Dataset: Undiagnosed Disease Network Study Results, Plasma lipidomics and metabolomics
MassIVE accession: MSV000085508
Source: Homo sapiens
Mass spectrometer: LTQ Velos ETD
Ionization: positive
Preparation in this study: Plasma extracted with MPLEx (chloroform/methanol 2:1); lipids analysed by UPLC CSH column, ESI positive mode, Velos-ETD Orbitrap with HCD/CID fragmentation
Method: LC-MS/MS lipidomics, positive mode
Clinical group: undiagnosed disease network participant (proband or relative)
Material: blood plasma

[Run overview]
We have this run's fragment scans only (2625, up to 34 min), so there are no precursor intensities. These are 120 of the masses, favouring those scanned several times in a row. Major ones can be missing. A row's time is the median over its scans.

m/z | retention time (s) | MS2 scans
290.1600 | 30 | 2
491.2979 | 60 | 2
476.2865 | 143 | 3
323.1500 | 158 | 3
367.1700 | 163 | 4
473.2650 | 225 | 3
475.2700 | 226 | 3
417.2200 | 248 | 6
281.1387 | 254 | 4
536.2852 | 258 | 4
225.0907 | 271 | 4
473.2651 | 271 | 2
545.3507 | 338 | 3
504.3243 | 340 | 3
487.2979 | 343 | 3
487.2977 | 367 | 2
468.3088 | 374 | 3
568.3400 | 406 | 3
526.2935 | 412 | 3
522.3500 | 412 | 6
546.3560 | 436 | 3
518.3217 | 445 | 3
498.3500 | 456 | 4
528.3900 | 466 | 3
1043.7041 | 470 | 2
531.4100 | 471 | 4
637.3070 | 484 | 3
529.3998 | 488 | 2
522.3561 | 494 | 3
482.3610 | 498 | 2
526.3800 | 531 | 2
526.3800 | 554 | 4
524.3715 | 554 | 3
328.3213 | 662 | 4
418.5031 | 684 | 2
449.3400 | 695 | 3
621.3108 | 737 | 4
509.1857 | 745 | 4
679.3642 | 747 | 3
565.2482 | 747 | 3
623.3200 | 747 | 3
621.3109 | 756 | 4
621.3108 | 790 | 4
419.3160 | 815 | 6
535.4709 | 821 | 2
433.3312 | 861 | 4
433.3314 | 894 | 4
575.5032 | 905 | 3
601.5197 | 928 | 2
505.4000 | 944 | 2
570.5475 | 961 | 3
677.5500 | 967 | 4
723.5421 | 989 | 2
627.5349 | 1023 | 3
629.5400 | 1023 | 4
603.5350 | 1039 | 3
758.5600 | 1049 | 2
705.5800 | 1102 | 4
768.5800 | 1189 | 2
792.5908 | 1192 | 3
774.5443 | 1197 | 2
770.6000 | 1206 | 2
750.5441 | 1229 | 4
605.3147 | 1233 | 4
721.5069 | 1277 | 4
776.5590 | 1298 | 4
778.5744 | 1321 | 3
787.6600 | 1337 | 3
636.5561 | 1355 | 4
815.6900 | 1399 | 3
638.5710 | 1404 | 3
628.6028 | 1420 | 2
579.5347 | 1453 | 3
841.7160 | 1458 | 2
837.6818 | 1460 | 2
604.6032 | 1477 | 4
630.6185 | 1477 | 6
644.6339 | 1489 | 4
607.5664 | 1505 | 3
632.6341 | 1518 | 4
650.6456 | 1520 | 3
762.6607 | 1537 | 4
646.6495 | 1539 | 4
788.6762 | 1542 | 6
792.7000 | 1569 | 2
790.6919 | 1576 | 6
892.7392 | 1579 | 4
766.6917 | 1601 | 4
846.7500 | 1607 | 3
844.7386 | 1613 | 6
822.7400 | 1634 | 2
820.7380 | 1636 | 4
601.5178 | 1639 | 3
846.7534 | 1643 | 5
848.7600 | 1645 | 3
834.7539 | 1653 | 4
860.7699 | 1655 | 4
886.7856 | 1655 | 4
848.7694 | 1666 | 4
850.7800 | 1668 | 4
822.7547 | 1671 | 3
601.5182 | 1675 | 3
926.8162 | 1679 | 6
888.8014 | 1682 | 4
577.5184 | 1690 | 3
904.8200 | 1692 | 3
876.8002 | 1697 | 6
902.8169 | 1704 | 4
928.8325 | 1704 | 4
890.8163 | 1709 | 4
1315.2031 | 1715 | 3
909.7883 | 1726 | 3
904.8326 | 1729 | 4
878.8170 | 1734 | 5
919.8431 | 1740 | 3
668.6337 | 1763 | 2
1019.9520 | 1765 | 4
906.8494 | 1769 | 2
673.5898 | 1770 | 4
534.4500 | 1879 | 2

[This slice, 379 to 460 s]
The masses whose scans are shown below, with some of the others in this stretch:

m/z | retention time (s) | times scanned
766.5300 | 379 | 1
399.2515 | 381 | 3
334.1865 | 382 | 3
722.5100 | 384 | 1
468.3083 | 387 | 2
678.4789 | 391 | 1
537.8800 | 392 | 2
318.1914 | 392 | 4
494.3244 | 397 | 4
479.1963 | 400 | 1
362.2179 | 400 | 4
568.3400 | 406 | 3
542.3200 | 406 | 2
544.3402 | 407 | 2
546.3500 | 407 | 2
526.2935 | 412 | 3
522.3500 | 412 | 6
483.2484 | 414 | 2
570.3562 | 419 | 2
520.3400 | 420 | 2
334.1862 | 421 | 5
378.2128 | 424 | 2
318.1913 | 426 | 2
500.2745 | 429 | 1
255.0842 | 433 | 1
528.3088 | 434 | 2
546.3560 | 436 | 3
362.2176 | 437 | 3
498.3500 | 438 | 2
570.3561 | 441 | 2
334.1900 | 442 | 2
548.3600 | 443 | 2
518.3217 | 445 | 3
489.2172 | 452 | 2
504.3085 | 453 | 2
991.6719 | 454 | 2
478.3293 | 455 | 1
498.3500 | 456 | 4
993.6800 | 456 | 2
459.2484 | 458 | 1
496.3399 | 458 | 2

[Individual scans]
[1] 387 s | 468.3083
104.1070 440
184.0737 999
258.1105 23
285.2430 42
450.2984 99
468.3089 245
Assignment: Fragments are those of a lysophosphatidylcholine. Mass fits LPC 14:0, C22H46NO7P, as [M+H]+.
Peaks:
- 468.3089 = precursor
- 450.2984 = C22H45NO6P+ loss of H2O
- 285.2430 = C17H33O3+
- 184.0737 = C5H15NO4P+
- 104.1070 = C5H14NO+

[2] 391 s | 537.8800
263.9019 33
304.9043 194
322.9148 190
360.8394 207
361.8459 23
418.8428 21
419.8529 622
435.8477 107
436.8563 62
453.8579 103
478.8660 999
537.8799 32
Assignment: Reads as inorganic or metal-containing ion. (p = 0.80)

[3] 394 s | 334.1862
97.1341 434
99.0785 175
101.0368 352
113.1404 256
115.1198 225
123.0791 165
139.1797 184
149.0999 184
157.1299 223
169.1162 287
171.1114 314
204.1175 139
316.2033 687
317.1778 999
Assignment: Ion formula C15H28NO7+; adduct and structure open. A better scan would help confirm this.

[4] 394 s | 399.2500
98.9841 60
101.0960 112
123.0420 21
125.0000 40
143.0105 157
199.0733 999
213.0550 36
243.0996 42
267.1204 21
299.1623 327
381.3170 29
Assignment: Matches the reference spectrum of Tri(butoxyethyl)phosphate. Formula C18H39O7P, ion [M+H]+, structure CCCCOCCOP(=O)(OCCOCCCC)OCCOCCCC. Belongs to Organic acids and derivatives > Organic phosphoric acids and derivatives.
Peaks:
- 299.1623 = C12H28O6P+ (piece *OP(=O)(OCCOCCCC)OCCOCCCC)
- 243.0996 = C8H20O6P+
- 199.0733 = C6H16O5P+
- 143.0105 = C2H8O5P+
- 125.0000 = C2H6O4P+
- 101.0960 = C6H13O+ (piece *CCOCCCC)
- 98.9841 = H4O4P+

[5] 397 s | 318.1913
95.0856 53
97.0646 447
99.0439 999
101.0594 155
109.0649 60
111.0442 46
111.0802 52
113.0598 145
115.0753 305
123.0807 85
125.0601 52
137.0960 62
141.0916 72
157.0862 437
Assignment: Ion C15H28NO6+, likely [M+NH4]+ of C15H24O6; structure open. (p = 0.88).
Peaks:
- 157.0862 = C8H13O3+
- 141.0916 = C8H13O2+
- 137.0960 = C9H13O+
- 125.0601 = C7H9O2+
- 123.0807 = C8H11O+
- 115.0753 = C6H11O2+
- 113.0598 = C6H9O2+
- 111.0802 = C7H11O+
- 111.0442 = C6H7O2+
- 109.0649 = C7H9O+
- 101.0594 = C5H9O2+
- 99.0439 = C5H7O2+
- 97.0646 = C6H9O+
- 95.0856 = C7H11+
Structure candidates for C15H24O6 [M+NH4]+, most likely first:
- CC=COC1C(C2COC(C)(C)O2)OC2OC(C)(C)OC21, p=0.11
- none of these, p=0.89

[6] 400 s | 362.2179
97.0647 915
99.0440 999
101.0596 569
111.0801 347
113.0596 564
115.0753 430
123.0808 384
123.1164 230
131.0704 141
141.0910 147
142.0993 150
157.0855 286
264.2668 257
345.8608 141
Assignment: Ion C17H32NO7+, likely [M+NH4]+ of C17H28O7; structure open. (p = 0.78).
Peaks:
- 157.0855 = C8H13O3+
- 141.0910 = C8H13O2+
- 131.0704 = C6H11O3+
- 123.1164 = C9H15+
- 123.0808 = C8H11O+
- 115.0753 = C6H11O2+
- 113.0596 = C6H9O2+
- 111.0801 = C7H11O+
- 101.0596 = C5H9O2+
- 99.0440 = C5H7O2+
- 97.0647 = C6H9O+

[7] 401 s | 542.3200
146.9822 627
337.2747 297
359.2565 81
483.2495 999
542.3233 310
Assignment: Ion C26H50NNaO7P+, likely [M+Na]+ of C26H50NO7P; structure open. (p = 0.96). Class: Glycerophospholipids.
Peaks:
- 542.3233 = precursor
- 483.2495 = C23H41NaO7P+ loss of C3H9N
- 359.2565 = C21H36NaO3+
- 337.2747 = C21H37O3+
- 146.9822 = C2H5NaO4P+

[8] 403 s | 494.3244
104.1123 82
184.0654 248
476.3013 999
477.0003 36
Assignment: Ion formula C24H49NO7P+; adduct and structure open. Much of the strong signal is not assigned to this ion.

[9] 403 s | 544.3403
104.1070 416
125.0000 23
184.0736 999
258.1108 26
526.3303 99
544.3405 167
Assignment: Lipid: LPC 20:4 (C28H50NO7P, [M+H]+).
Peaks:
- 544.3405 = precursor
- 526.3303 = C28H49NO6P+ loss of H2O
- 184.0736 = C5H15NO4P+
- 104.1070 = C5H14NO+

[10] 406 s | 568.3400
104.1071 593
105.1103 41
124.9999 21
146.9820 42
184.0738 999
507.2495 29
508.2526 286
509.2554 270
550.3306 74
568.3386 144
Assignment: A weak lead: LPC 22:6, C30H50NO7P, [M+H]+. (p = 0.56).
Peaks:
- 568.3386 = precursor
- 550.3306 = C30H49NO6P+ loss of H2O
- 184.0738 = C5H15NO4P+
- 104.1071 = C5H14NO+

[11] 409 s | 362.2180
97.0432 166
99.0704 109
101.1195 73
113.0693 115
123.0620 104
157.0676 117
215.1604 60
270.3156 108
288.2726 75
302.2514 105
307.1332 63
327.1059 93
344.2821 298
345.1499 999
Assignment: Tentative composition C17H32NO7+. A better scan would help confirm this.

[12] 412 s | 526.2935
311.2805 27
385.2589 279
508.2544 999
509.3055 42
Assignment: Tentative composition C27H45NO7P+. A better scan would help confirm this.

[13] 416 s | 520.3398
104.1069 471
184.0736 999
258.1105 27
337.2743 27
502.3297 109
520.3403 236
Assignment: Level 3: LPC 18:2 | C26H50NO7P | [M+H]+. The chain is known only by its carbons and double bonds.
Peaks:
- 520.3403 = precursor
- 502.3297 = C26H49NO6P+ loss of H2O
- 184.0736 = C5H15NO4P+
- 104.1069 = C5H14NO+

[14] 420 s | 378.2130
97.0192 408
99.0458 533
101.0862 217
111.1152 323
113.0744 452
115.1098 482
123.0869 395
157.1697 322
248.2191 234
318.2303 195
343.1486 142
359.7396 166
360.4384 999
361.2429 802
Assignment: Low-mass fragments fit 157.1697 C9H21N2+. No confident formula. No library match.

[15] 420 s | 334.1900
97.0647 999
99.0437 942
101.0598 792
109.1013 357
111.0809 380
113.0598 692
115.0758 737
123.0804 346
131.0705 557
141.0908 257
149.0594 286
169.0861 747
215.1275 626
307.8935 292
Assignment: Low-mass fragments fit 131.0705 C6H11O3+, 123.0804 C8H11O+, 115.0758 C6H11O2+, 113.0598 C6H9O2+, 111.0809 C7H11O+, 109.1013 C8H13+, 101.0598 C5H9O2+, 97.0647 C6H9O+. No confident formula. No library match.

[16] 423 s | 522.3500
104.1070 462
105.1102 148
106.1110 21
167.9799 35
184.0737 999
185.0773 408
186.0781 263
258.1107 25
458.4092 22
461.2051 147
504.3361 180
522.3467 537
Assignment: Low-mass fragments fit 104.1070 C5H14NO+. Ranked ion formulas (unconfirmed): C26H49N3NaO6+ 0.09. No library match.

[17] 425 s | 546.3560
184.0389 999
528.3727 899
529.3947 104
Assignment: Tentative composition C28H53NO7P+. A better scan would help confirm this. Much of the strong signal is not assigned to this ion.

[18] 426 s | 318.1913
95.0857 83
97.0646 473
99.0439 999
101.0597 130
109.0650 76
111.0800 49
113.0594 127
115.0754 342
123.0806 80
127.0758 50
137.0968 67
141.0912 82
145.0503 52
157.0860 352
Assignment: Ion C15H28NO6+, likely [M+NH4]+ of C15H24O6; structure open. (p = 0.88).
Peaks:
- 157.0860 = C8H13O3+
- 145.0503 = C6H9O4+
- 141.0912 = C8H13O2+
- 137.0968 = C9H13O+
- 127.0758 = C7H11O2+
- 123.0806 = C8H11O+
- 115.0754 = C6H11O2+
- 113.0594 = C6H9O2+
- 111.0800 = C7H11O+
- 109.0650 = C7H9O+
- 101.0597 = C5H9O2+
- 99.0439 = C5H7O2+
- 97.0646 = C6H9O+
- 95.0857 = C7H11+
Structure candidates for C15H24O6 [M+NH4]+, most likely first:
- CC=COC1C(C2COC(C)(C)O2)OC2OC(C)(C)OC21, p=0.11
- none of these, p=0.89

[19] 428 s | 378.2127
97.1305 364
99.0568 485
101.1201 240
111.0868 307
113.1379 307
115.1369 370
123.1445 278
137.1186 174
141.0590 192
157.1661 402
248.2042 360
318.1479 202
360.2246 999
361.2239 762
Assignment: No confident formula. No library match.

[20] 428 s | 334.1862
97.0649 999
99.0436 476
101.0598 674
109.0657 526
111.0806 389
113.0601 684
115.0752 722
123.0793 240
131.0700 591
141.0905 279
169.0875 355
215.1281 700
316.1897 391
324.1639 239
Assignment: Ion C15H28NO7+, likely [M+NH4]+ of C15H24O7; structure open. A better scan would help confirm this. (p = 0.75).
Peaks:
- 215.1281 = C11H19O4+
- 141.0905 = C8H13O2+
- 131.0700 = C6H11O3+
- 115.0752 = C6H11O2+
- 113.0601 = C6H9O2+
- 111.0806 = C7H11O+
- 109.0657 = C7H9O+
- 101.0598 = C5H9O2+
- 99.0436 = C5H7O2+
- 97.0649 = C6H9O+

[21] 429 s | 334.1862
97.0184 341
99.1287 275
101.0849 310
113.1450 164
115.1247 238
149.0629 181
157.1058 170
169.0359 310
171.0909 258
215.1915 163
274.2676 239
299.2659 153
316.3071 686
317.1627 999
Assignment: Ion formula C15H28NO7+; adduct and structure open. A better scan would help confirm this.

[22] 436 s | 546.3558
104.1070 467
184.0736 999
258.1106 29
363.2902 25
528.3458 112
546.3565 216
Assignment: Level 3: LPC 20:3 | C28H52NO7P | [M+H]+.
Peaks:
- 546.3565 = precursor
- 528.3458 = C28H51NO6P+ loss of H2O
- 184.0736 = C5H15NO4P+
- 104.1070 = C5H14NO+

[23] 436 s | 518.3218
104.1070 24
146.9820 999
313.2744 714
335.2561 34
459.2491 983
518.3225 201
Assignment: A weak lead: LPC 16:0, C24H50NO7P, [M+Na]+. (p = 0.64).
Peaks:
- 518.3225 = precursor
- 459.2491 = C21H41NaO7P+ loss of C3H9N
- 313.2744 = C19H37O3+
- 146.9820 = C2H5NaO4P+

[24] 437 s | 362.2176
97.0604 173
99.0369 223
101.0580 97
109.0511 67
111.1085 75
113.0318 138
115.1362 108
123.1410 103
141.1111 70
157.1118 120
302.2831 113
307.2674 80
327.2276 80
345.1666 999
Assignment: Ion formula C17H32NO7+; adduct and structure open. A better scan would help confirm this.

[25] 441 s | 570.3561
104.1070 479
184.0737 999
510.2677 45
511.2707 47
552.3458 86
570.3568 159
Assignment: lysophosphatidylcholine; LPC 22:5; C30H52NO7P; [M+H]+.
Peaks:
- 570.3568 = precursor
- 552.3458 = C30H51NO6P+ loss of H2O
- 184.0737 = C5H15NO4P+
- 104.1070 = C5H14NO+

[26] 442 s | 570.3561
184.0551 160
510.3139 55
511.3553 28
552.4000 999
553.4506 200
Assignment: Ion formula C30H53NO7P+; adduct and structure open. A better scan would help confirm this. Much of the strong signal is not assigned to this ion.

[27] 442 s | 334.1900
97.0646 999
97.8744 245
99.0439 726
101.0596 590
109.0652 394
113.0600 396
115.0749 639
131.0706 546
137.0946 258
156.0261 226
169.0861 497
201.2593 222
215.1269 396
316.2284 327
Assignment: Low-mass fragments fit 131.0706 C6H11O3+, 113.0600 C6H9O2+, 109.0652 C7H9O+, 101.0596 C5H9O2+, 99.0439 C5H7O2+, 97.0646 C6H9O+. No confident formula. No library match.

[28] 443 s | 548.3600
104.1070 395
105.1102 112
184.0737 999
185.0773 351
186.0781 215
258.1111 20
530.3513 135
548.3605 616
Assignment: Precursor loses H2O to 530.3513. Low-mass fragments fit 104.1070 C5H14NO+. No confident formula. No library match.

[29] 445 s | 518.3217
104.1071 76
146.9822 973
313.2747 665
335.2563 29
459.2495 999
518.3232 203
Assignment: A weak lead: LPC 16:0, C24H50NO7P, [M+Na]+. (p = 0.64).
Peaks:
- 518.3232 = precursor
- 459.2495 = C21H41NaO7P+ loss of C3H9N
- 313.2747 = C19H37O3+
- 146.9822 = C2H5NaO4P+
- 104.1071 = C5H14NO+

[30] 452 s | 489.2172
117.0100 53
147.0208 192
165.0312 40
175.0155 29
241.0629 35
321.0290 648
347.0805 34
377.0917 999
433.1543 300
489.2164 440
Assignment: Precursor loses C4H8 to 433.1543. Ranked ion formulas (unconfirmed): C23H39O7P2+ 0.15. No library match.

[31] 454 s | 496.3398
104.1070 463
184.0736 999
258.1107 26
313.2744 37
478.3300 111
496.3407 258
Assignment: [M+H]+ of LPC 16:0, C24H50NO7P (rule-based lipid annotation).
Peaks:
- 496.3407 = precursor
- 478.3300 = C24H49NO6P+ loss of H2O
- 184.0736 = C5H15NO4P+
- 104.1070 = C5H14NO+

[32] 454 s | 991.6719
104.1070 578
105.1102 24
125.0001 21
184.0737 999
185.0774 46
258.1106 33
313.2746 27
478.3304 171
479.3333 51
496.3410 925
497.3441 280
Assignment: Elutes with scan 31, and together they fit one molecule, C24H50NO7P, as [M+H]+ there and [2M+H]+ here. So this ion is probably C48H101N2O14P2+.
Peaks:
- 184.0737 = C5H15NO4P+
- 104.1070 = C5H14NO+

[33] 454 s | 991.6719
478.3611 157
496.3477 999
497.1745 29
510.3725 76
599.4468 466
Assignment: Elutes with scan 31, and the two masses fit one molecule, C24H50NO7P, as [M+H]+ there and [2M+H]+ here. The ion is then C48H101N2O14P2+.
Peaks:
- 599.4468 = C29H63N2O10+

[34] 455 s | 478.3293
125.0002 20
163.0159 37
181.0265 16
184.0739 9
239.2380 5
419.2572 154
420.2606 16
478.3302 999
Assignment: Ion formula C24H49NO6P+; adduct and structure open. (p = 0.99). Class: Glycerophospholipids.
Peaks:
- 478.3302 = precursor
- 419.2572 = C21H40O6P+ loss of C3H9N
- 184.0739 = C5H15NO4P+
- 181.0265 = C5H10O5P+
- 163.0159 = C5H8O4P+
- 125.0002 = C2H6O4P+

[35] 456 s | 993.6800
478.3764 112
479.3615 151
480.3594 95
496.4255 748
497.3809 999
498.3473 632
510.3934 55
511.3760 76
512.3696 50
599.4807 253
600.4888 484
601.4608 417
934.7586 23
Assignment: Tentative composition C48H101N2O14P2+. The selected precursor is its M+2 isotope peak. (p = 0.81)

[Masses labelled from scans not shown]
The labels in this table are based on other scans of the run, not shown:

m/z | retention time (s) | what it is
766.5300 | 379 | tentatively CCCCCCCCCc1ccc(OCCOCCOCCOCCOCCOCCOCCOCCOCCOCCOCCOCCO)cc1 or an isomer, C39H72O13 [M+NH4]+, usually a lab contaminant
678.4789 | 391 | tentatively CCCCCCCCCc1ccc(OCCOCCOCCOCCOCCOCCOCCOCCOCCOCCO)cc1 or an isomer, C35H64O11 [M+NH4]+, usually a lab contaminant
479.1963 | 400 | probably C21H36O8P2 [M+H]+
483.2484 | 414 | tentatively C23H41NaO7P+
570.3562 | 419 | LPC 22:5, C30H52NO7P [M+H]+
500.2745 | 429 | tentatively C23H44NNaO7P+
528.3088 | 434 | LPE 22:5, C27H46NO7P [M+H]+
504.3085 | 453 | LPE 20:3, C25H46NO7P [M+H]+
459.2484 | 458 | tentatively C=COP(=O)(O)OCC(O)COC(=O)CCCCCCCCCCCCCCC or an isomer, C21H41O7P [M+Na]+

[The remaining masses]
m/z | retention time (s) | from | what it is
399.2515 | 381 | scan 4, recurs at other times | putatively Tri(butoxyethyl)phosphate, C18H39O7P [M+H]+, usually a lab contaminant (perhaps background, or a peak's tail)
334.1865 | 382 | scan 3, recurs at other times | probably C15H28NO7+ (perhaps background, or a peak's tail)
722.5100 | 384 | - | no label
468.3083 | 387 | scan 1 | LPC 14:0, C22H46NO7P [M+H]+
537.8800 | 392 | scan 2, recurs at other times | probably an inorganic or metal-containing ion (perhaps background, or a peak's tail)
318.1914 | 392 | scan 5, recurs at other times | probably C15H24O6 [M+NH4]+ (perhaps background, or a peak's tail)
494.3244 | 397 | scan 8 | probably C24H49NO7P+ (the spectrum may be mixed)
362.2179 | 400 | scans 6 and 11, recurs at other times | probably C17H28O7 [M+NH4]+ (perhaps background, or a peak's tail)
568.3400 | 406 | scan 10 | tentatively LPC 22:6, C30H50NO7P [M+H]+
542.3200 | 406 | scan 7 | probably C26H50NO7P [M+Na]+
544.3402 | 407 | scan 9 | LPC 20:4, C28H50NO7P [M+H]+
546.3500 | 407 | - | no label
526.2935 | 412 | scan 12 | tentatively C27H45NO7P+
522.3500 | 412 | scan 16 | no label
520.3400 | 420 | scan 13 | LPC 18:2, C26H50NO7P [M+H]+
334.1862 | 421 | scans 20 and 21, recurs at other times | probably C15H24O7 [M+NH4]+ (perhaps background, or a peak's tail)
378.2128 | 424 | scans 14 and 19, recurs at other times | no label (perhaps background, or a peak's tail)
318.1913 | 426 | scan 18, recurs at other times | probably C15H24O6 [M+NH4]+ (perhaps background, or a peak's tail)
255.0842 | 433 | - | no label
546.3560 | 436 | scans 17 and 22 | LPC 20:3, C28H52NO7P [M+H]+
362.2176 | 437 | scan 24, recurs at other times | probably C17H32NO7+ (perhaps background, or a peak's tail)
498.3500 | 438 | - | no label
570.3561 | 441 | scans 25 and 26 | LPC 22:5, C30H52NO7P [M+H]+
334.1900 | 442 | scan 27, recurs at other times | no label (perhaps background, or a peak's tail)
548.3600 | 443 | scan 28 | no label
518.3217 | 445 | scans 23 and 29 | tentatively LPC 16:0, C24H50NO7P [M+Na]+
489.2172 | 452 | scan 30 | no label
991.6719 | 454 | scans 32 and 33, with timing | probably [2M+H]+ of the molecule that gives 496.3399 (LPC 16:0)
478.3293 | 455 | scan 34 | C24H49NO6P+
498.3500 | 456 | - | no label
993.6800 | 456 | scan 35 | perhaps an isotope peak of C48H101N2O14P2+
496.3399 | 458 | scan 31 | LPC 16:0, C24H50NO7P [M+H]+

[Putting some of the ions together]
- At 458 s, 2 masses probably come from one molecule, LPC 16:0 (C24H50NO7P): 496.3399 [M+H]+ and 991.6719 [2M+H]+.